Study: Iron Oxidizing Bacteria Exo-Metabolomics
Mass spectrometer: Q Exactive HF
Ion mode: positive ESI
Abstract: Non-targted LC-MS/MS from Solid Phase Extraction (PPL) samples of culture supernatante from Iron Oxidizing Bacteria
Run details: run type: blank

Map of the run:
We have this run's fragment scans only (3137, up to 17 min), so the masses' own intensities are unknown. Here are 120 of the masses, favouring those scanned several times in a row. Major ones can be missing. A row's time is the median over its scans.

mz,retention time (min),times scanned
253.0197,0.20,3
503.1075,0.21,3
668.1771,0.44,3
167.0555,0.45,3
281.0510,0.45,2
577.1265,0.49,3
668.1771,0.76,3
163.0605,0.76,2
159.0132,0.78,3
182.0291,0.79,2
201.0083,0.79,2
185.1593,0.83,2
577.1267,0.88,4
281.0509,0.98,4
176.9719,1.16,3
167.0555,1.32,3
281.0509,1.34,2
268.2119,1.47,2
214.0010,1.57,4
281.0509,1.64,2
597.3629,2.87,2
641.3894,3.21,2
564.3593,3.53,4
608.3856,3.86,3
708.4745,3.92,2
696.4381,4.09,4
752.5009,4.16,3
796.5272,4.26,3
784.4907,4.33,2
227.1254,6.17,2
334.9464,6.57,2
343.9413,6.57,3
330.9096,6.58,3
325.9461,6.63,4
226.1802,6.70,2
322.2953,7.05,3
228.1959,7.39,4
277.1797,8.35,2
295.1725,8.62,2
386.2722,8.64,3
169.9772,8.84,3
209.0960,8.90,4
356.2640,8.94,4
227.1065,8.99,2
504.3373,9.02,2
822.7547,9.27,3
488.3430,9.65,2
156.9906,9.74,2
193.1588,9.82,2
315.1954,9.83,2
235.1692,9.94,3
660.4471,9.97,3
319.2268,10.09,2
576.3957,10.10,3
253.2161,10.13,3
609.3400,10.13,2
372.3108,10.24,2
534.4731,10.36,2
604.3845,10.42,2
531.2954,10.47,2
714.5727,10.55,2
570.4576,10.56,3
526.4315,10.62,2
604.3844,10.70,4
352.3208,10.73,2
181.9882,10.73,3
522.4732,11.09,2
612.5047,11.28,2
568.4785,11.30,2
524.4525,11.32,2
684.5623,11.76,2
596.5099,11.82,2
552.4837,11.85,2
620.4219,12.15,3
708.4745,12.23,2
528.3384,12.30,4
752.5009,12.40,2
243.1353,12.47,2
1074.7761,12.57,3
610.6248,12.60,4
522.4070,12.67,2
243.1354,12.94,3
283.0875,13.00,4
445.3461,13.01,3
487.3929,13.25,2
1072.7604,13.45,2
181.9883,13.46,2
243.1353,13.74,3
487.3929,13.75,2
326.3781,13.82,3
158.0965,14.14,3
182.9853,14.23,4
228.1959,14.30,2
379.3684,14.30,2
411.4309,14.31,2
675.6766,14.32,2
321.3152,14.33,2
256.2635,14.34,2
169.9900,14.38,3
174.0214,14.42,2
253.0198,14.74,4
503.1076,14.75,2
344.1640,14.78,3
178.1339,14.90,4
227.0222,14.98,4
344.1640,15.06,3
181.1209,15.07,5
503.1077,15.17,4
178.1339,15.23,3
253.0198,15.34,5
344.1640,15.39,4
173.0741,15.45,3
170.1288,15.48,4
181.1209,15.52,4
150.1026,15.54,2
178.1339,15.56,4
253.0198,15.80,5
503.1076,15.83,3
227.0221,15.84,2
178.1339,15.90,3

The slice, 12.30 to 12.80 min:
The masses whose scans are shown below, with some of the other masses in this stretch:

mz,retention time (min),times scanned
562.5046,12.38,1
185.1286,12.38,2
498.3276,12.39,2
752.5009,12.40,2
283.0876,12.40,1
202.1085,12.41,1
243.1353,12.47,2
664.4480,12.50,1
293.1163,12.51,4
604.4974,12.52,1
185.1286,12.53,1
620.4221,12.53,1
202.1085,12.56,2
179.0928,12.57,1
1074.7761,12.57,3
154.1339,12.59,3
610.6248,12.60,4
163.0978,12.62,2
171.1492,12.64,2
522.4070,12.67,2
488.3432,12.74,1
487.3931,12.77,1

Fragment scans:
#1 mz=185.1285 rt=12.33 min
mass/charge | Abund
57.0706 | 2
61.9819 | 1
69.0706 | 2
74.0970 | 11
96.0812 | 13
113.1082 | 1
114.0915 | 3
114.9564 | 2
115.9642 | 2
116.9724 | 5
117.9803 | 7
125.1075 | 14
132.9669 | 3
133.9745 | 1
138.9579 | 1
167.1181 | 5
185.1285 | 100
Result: Assigned ions: 167.1181 C9H15N2O+, 125.1075 C7H13N2+, 114.0915 C6H12NO+, 96.0812 C6H10N+, 74.0970 C4H12N+, 57.0706 C4H9+. Composition C9H17N2O2+; not identified further. Estimated probability 0.99.

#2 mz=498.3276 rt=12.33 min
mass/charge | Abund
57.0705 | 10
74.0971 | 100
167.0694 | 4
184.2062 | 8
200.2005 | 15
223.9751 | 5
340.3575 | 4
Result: Small ions: 74.0971 C4H12N+, 57.0705 C4H9+.

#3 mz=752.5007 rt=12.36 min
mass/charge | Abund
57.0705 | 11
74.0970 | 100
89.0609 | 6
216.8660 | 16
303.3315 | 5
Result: Small ions: 74.0970 C4H12N+, 57.0705 C4H9+. Candidate ion formulas, none certain: C45H71NO6P+, score 0.12.

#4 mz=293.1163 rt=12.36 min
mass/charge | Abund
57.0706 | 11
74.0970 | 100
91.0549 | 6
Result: Small ions: 91.0549 C7H7+, 74.0970 C4H12N+, 57.0706 C4H9+. Candidate ion formulas, none certain: C14H18ClN4O+, score 0.44.

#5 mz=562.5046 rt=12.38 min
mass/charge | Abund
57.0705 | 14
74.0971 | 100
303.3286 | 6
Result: Small ions: 74.0971 C4H12N+, 57.0705 C4H9+. Candidate ion formulas, none certain: C32H68NO6+, score 0.68.

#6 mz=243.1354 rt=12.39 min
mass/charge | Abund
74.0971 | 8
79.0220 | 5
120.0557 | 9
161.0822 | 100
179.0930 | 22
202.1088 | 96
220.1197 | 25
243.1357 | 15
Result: Composition C12H15N6+; not identified further. This ion alone may not settle the call. Estimated probability 0.98.

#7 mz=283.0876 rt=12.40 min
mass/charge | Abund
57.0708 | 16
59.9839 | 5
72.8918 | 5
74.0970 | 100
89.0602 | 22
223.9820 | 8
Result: Small ions: 74.0970 C4H12N+.

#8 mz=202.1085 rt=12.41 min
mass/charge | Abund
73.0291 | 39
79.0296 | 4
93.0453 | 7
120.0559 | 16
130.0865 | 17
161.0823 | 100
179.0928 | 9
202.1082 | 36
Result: Composition C10H12N5+; not identified further. A better scan would help confirm this. Estimated probability 0.96.

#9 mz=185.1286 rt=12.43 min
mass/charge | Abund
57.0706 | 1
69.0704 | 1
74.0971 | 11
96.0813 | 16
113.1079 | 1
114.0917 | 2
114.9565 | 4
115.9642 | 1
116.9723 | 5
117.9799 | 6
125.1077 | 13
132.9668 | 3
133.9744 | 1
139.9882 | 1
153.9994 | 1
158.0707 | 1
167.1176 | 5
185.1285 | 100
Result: Neutral losses: H2O to 167.1176, C2H4O2 to 125.1077. Ion C9H17N2O2+, likely [M+H]+ of C9H16N2O2; structure open. Estimated probability 0.86.
Chance of each structure for C9H16N2O2 [M+H]+:
  3-(3,4,5,6-tetrahydro-2H-azepin-7-ylamino)propanoic acid, O=C(O)CCNC1=NCCCCC1: 0.49
  other: 0.51

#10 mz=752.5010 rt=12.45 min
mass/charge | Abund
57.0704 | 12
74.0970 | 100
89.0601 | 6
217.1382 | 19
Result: Small ions: 89.0601 C4H9O2+, 74.0970 C4H12N+, 57.0704 C4H9+.

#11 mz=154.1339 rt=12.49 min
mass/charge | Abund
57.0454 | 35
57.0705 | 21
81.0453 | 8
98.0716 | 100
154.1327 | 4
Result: Ion C8H16N3+, likely [M+H]+ of C8H15N3; structure open. Estimated probability 0.95.

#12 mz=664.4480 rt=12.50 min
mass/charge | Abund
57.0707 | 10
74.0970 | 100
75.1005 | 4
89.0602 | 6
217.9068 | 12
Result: Small ions: 89.0602 C4H9O2+, 74.0970 C4H12N+.

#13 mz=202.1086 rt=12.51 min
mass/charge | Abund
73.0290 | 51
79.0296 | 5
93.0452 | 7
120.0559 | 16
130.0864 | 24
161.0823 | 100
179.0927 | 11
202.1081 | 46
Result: Composition C10H12N5+; not identified further. A better scan would help confirm this. Estimated probability 0.96.

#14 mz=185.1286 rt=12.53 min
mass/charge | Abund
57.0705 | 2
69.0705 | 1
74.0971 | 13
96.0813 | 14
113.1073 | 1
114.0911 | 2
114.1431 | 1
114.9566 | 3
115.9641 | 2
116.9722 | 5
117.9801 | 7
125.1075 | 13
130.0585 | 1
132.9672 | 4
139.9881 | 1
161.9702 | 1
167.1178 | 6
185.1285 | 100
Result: Neutral losses: H2O to 167.1178, C2H4O2 to 125.1075. Ion C9H17N2O2+, likely [M+H]+ of C9H16N2O2; structure open. Estimated probability 0.86.
Chance of each structure for C9H16N2O2 [M+H]+:
  3-(3,4,5,6-tetrahydro-2H-azepin-7-ylamino)propanoic acid, O=C(O)CCNC1=NCCCCC1: 0.49
  other: 0.51

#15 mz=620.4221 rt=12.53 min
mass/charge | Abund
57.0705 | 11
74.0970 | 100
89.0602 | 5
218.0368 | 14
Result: Small ions: 74.0970 C4H12N+, 57.0705 C4H9+.

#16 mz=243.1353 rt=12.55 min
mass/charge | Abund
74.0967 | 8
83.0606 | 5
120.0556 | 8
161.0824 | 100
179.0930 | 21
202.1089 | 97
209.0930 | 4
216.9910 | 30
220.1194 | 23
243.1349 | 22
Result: Composition C12H15N6+; not identified further. This ion alone may not settle the call. Estimated probability 0.98.

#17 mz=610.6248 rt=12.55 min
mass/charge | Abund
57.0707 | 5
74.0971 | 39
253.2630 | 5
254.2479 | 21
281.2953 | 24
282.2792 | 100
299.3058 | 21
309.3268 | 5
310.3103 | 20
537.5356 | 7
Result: Small ions: 74.0971 C4H12N+. Candidate ion formulas, none certain: C38H80N3O2+, score 0.85. The first would be C38H79N3O2 as [M+H]+.

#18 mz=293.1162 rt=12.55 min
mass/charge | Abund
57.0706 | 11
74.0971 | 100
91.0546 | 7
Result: Small ions: 91.0546 C7H7+, 74.0971 C4H12N+, 57.0706 C4H9+. Candidate ion formulas, none certain: C14H18ClN4O+, score 0.13.

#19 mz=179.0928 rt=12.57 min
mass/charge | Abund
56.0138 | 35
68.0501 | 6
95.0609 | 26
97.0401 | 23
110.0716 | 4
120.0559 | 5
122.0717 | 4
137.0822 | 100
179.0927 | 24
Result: Assigned product ions: 137.0822 C6H9N4+, 95.0609 C5H7N2+, 56.0138 C2H2NO+. Best ion formula, uncertain: C8H11N4O+. Estimated probability 0.80.

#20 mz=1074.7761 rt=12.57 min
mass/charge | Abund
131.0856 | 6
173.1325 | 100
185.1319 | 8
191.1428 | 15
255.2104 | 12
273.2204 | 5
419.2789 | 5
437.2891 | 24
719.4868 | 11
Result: Small ions: 173.1325 C13H17+, 131.0856 C10H11+.

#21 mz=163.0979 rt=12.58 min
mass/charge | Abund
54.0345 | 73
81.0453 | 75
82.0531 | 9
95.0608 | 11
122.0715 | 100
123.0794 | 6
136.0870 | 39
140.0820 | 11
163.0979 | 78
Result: Assigned ions: 136.0870 C7H10N3+, 122.0715 C6H8N3+, 81.0453 C4H5N2+, 54.0345 C3H4N+. Composition C8H11N4+; not identified further. Estimated probability 1.00.

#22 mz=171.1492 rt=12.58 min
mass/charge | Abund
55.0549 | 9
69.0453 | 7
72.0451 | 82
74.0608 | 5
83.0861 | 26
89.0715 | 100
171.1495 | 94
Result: Assigned ions: 89.0715 C3H9N2O+, 83.0861 C6H11+, 74.0608 C3H8NO+, 72.0451 C3H6NO+, 69.0453 C3H5N2+, 55.0549 C4H7+. Ion C9H19N2O+, likely [M+H]+ of C9H18N2O; structure open. Estimated probability 0.90.
Chance of each structure for C9H18N2O [M+H]+:
  3-Cyclohexyl-1,1-dimethylurea, CN(C)C(=O)NC1CCCCC1: 0.14
  other: 0.86

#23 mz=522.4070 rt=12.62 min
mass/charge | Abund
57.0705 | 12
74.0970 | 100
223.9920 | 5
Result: Small ions: 74.0970 C4H12N+, 57.0705 C4H9+.

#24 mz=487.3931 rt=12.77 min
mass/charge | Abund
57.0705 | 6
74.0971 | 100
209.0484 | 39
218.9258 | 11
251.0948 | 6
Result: Small ions: 74.0971 C4H12N+, 57.0705 C4H9+. Candidate ion formulas, none certain: C27H55N2O3S+, score 0.23.

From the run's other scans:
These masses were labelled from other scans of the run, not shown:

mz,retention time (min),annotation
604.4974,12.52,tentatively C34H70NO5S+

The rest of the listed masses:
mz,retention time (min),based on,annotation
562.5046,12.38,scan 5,unlabelled
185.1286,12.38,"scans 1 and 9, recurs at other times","probably C9H16N2O2 [M+H]+ (perhaps background, or a peak's tail)"
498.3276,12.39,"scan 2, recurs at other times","unlabelled (perhaps background, or a peak's tail)"
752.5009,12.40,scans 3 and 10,unlabelled
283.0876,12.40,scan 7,unlabelled
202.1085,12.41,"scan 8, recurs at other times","probably C10H12N5+ (perhaps background, or a peak's tail)"
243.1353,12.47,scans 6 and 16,probably C12H15N6+
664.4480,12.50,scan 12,unlabelled
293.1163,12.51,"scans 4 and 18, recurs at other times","unlabelled (perhaps background, or a peak's tail)"
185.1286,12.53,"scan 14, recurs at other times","probably C9H16N2O2 [M+H]+ (perhaps background, or a peak's tail)"
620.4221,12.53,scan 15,unlabelled
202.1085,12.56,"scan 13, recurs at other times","probably C10H12N5+ (perhaps background, or a peak's tail)"
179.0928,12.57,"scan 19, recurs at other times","tentatively C8H11N4O+ (perhaps background, or a peak's tail)"
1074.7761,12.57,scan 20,unlabelled
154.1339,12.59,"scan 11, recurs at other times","probably C8H15N3 [M+H]+ (perhaps background, or a peak's tail)"
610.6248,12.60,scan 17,unlabelled
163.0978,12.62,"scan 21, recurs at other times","C8H11N4+ (perhaps background, or a peak's tail)"
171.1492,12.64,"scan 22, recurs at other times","probably C9H18N2O [M+H]+ (perhaps background, or a peak's tail)"
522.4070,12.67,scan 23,unlabelled
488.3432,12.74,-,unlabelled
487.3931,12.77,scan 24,unlabelled